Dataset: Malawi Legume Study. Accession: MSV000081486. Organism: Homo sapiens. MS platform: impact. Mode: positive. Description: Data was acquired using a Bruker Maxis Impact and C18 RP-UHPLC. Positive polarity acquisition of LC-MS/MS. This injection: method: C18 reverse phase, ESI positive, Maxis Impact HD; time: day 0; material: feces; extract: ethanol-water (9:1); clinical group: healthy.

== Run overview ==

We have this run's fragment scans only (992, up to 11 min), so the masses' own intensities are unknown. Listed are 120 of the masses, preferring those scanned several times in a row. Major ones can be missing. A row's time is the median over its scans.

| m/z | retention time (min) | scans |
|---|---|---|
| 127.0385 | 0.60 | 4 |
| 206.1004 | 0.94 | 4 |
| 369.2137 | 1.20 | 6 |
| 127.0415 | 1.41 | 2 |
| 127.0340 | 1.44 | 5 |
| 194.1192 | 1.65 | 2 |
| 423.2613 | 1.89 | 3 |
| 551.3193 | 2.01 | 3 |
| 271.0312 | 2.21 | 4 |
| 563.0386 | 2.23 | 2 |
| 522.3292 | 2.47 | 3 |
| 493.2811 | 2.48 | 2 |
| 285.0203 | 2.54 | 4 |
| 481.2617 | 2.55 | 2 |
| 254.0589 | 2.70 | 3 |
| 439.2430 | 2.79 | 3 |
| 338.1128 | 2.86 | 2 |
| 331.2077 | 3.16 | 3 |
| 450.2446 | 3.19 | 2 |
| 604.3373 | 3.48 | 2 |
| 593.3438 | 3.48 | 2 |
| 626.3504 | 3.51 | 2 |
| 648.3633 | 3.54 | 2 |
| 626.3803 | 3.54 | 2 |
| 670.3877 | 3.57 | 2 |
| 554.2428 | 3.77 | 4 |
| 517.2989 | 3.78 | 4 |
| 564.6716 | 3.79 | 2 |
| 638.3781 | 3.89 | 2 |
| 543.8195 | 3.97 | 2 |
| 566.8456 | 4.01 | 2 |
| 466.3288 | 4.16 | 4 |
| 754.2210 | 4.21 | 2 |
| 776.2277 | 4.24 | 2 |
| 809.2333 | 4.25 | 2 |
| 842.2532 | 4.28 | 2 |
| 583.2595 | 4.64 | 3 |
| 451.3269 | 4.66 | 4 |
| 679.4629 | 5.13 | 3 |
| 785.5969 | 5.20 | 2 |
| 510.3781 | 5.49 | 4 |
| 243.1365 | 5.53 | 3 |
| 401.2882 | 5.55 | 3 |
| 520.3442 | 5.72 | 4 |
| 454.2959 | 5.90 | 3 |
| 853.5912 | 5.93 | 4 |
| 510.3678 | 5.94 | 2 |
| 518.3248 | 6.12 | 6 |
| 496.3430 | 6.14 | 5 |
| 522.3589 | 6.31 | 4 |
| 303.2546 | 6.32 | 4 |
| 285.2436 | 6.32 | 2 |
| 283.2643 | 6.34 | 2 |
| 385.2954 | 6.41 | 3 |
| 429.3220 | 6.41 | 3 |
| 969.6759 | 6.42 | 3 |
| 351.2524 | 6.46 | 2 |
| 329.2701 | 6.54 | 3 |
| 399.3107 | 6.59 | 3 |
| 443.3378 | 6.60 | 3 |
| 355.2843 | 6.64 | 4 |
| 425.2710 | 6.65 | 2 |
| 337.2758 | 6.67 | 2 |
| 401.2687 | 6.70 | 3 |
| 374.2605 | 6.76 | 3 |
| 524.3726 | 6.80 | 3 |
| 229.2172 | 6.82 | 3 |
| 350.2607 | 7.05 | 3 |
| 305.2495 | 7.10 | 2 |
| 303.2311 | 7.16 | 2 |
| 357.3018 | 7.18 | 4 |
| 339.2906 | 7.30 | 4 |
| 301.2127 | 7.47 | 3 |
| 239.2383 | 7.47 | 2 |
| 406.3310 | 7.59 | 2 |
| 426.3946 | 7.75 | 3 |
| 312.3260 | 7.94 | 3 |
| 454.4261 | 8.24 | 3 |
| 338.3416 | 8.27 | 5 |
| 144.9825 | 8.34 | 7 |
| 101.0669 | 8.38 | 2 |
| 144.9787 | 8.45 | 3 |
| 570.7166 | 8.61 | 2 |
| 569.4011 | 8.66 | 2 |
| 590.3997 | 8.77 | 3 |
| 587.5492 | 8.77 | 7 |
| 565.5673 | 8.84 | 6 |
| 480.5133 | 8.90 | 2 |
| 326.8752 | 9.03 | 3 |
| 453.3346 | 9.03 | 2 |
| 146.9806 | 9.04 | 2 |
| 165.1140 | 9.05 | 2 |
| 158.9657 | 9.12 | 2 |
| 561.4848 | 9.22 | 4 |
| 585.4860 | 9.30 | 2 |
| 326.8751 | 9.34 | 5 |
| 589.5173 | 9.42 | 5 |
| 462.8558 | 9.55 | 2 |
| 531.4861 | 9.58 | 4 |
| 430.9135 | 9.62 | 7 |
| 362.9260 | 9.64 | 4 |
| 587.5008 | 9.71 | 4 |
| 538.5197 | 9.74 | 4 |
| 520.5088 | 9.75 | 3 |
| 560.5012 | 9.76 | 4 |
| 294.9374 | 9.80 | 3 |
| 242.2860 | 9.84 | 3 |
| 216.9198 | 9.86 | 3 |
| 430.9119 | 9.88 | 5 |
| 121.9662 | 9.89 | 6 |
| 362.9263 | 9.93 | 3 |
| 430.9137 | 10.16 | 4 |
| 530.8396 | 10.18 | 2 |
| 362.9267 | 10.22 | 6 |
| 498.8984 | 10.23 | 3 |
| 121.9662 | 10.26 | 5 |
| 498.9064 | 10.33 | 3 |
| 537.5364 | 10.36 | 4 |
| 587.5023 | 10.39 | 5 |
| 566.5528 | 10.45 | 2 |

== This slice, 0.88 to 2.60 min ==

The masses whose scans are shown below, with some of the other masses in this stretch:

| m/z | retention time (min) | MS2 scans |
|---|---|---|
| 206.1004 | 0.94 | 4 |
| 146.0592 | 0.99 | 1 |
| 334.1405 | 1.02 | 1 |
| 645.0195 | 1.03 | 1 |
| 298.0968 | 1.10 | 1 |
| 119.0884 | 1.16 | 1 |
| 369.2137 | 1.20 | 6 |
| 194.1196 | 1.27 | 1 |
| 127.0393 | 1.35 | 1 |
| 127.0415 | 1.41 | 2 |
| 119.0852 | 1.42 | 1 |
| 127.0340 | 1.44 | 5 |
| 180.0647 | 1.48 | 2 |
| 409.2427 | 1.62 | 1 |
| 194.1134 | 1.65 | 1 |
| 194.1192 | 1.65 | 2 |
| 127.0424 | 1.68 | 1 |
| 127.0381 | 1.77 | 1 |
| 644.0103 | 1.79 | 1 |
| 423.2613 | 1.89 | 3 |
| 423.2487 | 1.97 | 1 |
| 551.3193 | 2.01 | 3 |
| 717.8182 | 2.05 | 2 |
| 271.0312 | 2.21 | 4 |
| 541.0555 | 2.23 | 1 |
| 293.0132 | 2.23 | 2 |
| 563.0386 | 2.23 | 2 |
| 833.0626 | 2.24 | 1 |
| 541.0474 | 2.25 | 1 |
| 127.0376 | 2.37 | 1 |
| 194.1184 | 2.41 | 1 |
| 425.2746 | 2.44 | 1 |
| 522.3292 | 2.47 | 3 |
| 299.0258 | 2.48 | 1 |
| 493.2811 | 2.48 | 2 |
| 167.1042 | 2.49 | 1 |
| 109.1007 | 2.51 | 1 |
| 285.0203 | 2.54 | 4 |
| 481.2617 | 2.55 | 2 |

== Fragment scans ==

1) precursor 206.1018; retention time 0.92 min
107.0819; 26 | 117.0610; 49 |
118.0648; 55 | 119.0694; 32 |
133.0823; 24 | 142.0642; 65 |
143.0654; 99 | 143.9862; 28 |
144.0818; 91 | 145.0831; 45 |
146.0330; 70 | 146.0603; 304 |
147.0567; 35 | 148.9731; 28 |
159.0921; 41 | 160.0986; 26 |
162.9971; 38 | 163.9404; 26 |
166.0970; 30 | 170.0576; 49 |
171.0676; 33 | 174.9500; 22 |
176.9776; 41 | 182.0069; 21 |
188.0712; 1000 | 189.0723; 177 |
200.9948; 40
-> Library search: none. Formula: undetermined. Small ions: 144.0818 C10H10N+.

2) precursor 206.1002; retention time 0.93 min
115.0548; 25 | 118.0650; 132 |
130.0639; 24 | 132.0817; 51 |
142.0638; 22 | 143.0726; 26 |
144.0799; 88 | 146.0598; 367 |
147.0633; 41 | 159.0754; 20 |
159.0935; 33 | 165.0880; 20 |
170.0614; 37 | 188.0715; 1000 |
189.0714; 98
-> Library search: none. Formula: undetermined. Small ions: 132.0817 C9H10N+, 118.0650 C8H8N+.

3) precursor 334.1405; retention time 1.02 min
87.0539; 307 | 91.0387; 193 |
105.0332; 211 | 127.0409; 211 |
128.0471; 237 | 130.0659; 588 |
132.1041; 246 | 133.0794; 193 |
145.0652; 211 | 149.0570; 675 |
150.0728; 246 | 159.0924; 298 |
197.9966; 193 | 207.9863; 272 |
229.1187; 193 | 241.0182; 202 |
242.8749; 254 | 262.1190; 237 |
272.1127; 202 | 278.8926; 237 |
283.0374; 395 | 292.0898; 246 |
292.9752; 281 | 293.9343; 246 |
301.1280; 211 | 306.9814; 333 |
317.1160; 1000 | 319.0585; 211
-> Best ion formula, uncertain: C16H20N3O5+.

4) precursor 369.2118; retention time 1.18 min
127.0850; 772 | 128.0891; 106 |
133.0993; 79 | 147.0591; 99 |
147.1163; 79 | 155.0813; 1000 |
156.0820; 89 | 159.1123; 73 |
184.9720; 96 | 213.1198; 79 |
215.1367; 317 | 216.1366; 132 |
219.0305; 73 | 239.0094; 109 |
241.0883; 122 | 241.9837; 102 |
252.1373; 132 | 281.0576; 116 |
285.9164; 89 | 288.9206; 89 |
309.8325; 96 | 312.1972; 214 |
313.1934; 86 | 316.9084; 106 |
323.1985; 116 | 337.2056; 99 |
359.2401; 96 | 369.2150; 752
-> Best ion formula, uncertain: C17H29N4O5+. A better scan would help confirm this.

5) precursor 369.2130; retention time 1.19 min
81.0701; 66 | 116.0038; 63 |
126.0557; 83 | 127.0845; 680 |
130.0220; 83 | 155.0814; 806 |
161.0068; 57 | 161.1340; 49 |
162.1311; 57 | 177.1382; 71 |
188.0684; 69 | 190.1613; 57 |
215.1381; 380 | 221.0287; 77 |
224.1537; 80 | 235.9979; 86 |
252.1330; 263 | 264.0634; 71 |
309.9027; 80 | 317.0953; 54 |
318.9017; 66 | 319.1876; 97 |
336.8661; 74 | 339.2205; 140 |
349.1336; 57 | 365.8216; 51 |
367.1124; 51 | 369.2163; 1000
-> Ion C17H29N4O5+, likely [M+H]+ of C17H28N4O5; structure open.
Possible structures for C17H28N4O5 [M+H]+ (probability):
- CC(C)C(NC(=O)C1CCCN1C(=O)C1CCCN1C(=O)CN)C(=O)O (in silico): 0.09
- CCCC(NC(=O)C1CCCN1C(=O)C1CCCN1C(=O)CN)C(=O)O (in silico): 0.05
- something else: 0.86

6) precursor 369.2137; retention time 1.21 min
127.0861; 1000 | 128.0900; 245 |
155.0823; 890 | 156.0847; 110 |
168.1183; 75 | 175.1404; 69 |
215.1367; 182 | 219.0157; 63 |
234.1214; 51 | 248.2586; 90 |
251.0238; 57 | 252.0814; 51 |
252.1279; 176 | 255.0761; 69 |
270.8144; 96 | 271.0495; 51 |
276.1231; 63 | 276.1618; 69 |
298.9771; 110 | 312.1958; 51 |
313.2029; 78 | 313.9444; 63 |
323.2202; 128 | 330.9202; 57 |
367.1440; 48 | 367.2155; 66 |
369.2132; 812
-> Ion C17H29N4O5+, likely [M+H]+ of C17H28N4O5; structure open. A better scan would help confirm this.
Possible structures for C17H28N4O5 [M+H]+ (probability):
- CC(C)C(NC(=O)C1CCCN1C(=O)C1CCCN1C(=O)CN)C(=O)O (in silico): 0.08
- CCCC(NC(=O)C1CCCN1C(=O)C1CCCN1C(=O)CN)C(=O)O (in silico): 0.04
- something else: 0.88

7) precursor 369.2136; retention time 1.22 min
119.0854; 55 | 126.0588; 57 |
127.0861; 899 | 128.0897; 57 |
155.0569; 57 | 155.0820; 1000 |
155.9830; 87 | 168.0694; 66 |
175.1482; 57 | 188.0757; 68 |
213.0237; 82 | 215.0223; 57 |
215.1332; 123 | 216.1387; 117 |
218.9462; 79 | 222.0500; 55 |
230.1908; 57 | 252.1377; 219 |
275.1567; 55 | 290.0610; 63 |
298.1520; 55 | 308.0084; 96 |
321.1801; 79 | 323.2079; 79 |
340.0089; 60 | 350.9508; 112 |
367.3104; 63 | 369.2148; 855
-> Ion C17H29N4O5+, likely [M+H]+ of C17H28N4O5; structure open.
Possible structures for C17H28N4O5 [M+H]+ (probability):
- CC(C)C(NC(=O)C1CCCN1C(=O)C1CCCN1C(=O)CN)C(=O)O (in silico): 0.11
- CCCC(NC(=O)C1CCCN1C(=O)C1CCCN1C(=O)CN)C(=O)O (in silico): 0.06
- something else: 0.83

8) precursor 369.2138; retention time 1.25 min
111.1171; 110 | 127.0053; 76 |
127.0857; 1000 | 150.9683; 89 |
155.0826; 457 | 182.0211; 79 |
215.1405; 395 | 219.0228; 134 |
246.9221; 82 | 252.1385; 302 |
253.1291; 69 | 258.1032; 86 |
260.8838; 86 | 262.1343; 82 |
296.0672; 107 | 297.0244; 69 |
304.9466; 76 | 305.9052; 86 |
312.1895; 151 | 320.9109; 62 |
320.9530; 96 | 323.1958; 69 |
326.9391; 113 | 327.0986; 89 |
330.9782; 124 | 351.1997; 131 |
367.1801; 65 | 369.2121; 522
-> Best ion formula, uncertain: C17H29N4O5+.
Possible structures for C17H28N4O5 [M+H]+ (probability):
- CCCC(NC(=O)C1CCCN1C(=O)C1CCCN1C(=O)CN)C(=O)O (in silico): 0.09
- CC(C)C(NC(=O)C1CCCN1C(=O)C1CCCN1C(=O)CN)C(=O)O (in silico): 0.03
- something else: 0.88

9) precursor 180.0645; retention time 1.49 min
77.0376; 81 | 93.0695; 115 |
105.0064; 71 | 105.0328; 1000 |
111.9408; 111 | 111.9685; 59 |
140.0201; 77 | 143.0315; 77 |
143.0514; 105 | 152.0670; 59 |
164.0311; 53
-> The ion is C9H10NO3+. Likely class: Benzene and substituted derivatives. A better scan would help confirm this.

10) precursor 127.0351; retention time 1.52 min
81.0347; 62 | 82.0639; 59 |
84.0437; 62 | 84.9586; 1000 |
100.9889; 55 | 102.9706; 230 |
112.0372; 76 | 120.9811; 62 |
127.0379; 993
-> Likely inorganic or metal-containing ion.

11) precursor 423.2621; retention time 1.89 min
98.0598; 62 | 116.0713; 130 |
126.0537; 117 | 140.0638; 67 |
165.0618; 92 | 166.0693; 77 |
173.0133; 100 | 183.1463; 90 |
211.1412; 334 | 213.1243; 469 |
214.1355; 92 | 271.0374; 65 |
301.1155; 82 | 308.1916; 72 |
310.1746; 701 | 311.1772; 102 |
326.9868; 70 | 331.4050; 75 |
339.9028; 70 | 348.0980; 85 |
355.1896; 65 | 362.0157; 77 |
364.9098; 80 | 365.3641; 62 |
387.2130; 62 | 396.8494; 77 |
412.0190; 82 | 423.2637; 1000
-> Best ion formula, uncertain: C21H35N4O5+.
Possible structures for C21H34N4O5 [M+H]+ (probability):
- CCC(C)C(N)C(=O)N1CCCC1C(=O)N1CCCC1C(=O)N1CCCC1C(=O)O (in silico): 0.11
- something else: 0.89

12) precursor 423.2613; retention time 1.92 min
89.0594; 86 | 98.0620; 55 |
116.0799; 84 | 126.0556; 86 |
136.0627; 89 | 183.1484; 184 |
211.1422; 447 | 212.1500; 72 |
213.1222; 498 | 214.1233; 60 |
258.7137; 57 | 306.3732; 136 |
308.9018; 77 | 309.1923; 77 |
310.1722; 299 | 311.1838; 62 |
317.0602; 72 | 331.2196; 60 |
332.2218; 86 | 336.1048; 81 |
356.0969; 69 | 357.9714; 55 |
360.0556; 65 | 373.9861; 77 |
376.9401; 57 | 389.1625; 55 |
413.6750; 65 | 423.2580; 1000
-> Best ion formula, uncertain: C21H35N4O5+.

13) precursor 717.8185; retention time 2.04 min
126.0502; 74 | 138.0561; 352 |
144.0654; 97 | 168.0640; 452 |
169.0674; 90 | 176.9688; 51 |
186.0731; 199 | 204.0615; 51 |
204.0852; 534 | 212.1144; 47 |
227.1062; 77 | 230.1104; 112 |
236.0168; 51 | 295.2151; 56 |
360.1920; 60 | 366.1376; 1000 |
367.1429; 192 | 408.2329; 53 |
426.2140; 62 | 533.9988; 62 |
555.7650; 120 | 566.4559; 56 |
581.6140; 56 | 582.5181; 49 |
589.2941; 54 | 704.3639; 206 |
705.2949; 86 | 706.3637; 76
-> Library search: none. Formula: undetermined. Precursor loses C6H10O5 to 555.7650. Small ions: 144.0654 C6H10NO3+, 138.0561 C7H8NO2+.

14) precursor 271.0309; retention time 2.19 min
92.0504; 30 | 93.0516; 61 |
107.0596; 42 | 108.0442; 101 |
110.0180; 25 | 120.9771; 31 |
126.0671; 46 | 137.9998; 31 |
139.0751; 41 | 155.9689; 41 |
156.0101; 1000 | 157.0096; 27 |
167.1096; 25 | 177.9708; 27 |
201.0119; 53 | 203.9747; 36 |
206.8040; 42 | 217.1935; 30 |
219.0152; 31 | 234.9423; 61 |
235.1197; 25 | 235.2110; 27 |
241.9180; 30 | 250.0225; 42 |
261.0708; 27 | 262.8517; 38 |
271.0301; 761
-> [M+H]+ of C9H10N4O2S2, probably sulfamethizole, Cc1nnc(NS(=O)(=O)c2ccc(N)cc2)s1. Likely class: Benzene and substituted derivatives.
Possible structures for C9H10N4O2S2 [M+H]+ (probability):
- sulfamethizole, Cc1nnc(NS(=O)(=O)c2ccc(N)cc2)s1: 0.90
- something else: 0.10

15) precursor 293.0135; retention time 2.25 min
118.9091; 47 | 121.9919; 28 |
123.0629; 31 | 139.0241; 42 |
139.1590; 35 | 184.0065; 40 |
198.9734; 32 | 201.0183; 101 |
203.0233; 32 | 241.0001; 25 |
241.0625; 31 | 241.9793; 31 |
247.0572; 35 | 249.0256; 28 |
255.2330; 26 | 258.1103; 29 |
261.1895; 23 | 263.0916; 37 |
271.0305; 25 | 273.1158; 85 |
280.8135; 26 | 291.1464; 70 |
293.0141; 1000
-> Appears at about the same time as scan 14, and together they fit one molecule, C9H10N4O2S2, as [M+H]+ there and [M+Na]+ here. So this ion is probably C9H10N4NaO2S2+.

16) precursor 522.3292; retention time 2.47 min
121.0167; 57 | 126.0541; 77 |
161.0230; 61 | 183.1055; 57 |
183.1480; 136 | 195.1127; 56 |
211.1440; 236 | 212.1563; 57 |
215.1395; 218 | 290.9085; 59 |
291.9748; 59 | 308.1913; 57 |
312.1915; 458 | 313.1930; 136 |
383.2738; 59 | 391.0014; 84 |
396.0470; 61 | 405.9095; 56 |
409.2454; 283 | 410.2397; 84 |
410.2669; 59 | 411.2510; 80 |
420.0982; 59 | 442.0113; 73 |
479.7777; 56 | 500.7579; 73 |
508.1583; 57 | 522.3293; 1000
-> Ion C26H44N5O6+, likely [M+H]+ of C26H43N5O6; structure open. Likely class: Polypeptides. A better scan would help confirm this.
Possible structures for C26H43N5O6 [M+H]+ (probability):
- CCC(C)C(N)C(=O)N1CCCC1C(=O)N1CCCC1C(=O)N1CCCC1C(=O)NC(C(=O)O)C(C)C (in silico): 0.08
- CC(C)CC(N)C(=O)N1CCCC1C(=O)N1CCCC1C(=O)N1CCCC1C(=O)NC(C(=O)O)C(C)C (in silico): 0.07
- something else: 0.85

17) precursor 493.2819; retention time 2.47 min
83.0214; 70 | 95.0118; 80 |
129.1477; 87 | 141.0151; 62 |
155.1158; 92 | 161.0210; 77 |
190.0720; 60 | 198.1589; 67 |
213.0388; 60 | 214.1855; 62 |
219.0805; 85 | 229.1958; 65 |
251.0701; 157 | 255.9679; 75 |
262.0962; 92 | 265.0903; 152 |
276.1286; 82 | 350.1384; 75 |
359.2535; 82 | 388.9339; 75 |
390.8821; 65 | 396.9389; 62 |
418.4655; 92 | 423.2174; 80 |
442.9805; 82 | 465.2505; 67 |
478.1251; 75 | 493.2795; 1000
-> The ion is C28H37N4O4+. A better scan would help confirm this.

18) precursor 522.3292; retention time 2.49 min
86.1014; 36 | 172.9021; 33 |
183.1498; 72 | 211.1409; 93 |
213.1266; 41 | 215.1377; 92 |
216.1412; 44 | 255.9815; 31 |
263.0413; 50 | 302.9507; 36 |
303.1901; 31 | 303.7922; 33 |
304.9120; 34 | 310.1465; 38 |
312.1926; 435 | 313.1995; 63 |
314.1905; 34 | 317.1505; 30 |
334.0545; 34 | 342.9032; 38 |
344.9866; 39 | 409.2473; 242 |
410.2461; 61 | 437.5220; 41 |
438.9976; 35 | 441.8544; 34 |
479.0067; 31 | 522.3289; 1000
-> Ion C26H44N5O6+, likely [M+H]+ of C26H43N5O6; structure open. Likely class: Polypeptides. A better scan would help confirm this.
Possible structures for C26H43N5O6 [M+H]+ (probability):
- CCC(C)C(N)C(=O)N1CCCC1C(=O)N1CCCC1C(=O)N1CCCC1C(=O)NC(C(=O)O)C(C)C (in silico): 0.08
- CC(C)CC(N)C(=O)N1CCCC1C(=O)N1CCCC1C(=O)N1CCCC1C(=O)NC(C(=O)O)C(C)C (in silico): 0.07
- something else: 0.85

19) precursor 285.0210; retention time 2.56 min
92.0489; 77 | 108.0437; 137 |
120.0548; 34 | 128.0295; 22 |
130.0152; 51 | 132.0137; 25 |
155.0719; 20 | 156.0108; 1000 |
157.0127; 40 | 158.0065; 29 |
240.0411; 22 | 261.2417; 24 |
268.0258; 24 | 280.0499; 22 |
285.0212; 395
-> [M+H]+ of C10H9ClN4O2S, probably Sulfachloropyridazine, Nc1ccc(S(=O)(=O)Nc2ccc(Cl)nn2)cc1.
Possible structures for C10H9ClN4O2S [M+H]+ (probability):
- Sulfachloropyridazine, Nc1ccc(S(=O)(=O)Nc2ccc(Cl)nn2)cc1: 0.88
- Sulfaclozine, Nc1ccc(S(=O)(=O)Nc2cncc(Cl)n2)cc1: 0.04
- something else: 0.08

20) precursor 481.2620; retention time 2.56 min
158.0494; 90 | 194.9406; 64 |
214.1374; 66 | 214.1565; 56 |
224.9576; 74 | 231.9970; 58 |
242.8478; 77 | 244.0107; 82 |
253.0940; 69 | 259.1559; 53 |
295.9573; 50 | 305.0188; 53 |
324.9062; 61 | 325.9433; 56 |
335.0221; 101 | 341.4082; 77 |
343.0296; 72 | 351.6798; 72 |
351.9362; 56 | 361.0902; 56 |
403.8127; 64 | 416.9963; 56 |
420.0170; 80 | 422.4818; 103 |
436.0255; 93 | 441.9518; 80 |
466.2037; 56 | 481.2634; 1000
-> The ion is C20H42NaO11+. This ion alone may not settle the call.

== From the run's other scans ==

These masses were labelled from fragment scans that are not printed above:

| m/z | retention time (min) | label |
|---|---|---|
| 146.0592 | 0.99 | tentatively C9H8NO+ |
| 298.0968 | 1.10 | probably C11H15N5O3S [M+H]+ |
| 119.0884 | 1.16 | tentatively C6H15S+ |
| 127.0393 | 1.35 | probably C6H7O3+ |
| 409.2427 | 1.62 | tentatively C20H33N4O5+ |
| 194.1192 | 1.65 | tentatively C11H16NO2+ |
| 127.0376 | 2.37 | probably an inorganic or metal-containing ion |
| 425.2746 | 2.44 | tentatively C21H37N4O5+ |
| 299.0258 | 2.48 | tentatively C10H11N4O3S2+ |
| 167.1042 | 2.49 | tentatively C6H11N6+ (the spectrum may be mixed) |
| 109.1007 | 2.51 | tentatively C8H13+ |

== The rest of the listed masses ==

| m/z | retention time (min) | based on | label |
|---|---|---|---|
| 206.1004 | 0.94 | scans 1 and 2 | unassigned |
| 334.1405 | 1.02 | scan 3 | tentatively C16H20N3O5+ |
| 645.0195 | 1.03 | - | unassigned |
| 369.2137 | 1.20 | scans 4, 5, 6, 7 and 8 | probably C17H28N4O5 [M+H]+ |
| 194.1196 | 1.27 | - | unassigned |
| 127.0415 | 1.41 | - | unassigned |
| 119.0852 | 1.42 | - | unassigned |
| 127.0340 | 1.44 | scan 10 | probably an inorganic or metal-containing ion |
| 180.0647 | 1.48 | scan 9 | probably C9H10NO3+ |
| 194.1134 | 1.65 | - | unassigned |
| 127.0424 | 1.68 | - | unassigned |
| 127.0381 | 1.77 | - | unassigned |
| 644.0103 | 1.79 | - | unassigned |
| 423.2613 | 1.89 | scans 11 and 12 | tentatively C21H35N4O5+ |
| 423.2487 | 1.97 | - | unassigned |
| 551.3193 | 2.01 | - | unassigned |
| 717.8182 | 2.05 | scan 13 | unassigned |
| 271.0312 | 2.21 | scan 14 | likely sulfamethizole, C9H10N4O2S2 [M+H]+, often an added standard |
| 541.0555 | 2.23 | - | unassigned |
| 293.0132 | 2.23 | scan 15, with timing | probably [M+Na]+ of the molecule that gives 271.0312 (likely sulfamethizole), often an added standard |
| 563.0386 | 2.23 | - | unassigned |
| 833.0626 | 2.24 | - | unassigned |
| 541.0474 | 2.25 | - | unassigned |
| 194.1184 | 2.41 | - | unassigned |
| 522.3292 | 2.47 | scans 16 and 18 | probably C26H43N5O6 [M+H]+ |
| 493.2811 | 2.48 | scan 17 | probably C28H37N4O4+ |
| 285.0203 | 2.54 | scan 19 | likely Sulfachloropyridazine, C10H9ClN4O2S [M+H]+, often an added standard |
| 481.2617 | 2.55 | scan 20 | probably C20H42NaO11+ |

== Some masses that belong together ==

- At 2.21 min, 2 masses probably come from one molecule, likely sulfamethizole (C9H10N4O2S2), often an added standard: 271.0312 [M+H]+ and 293.0132 [M+Na]+.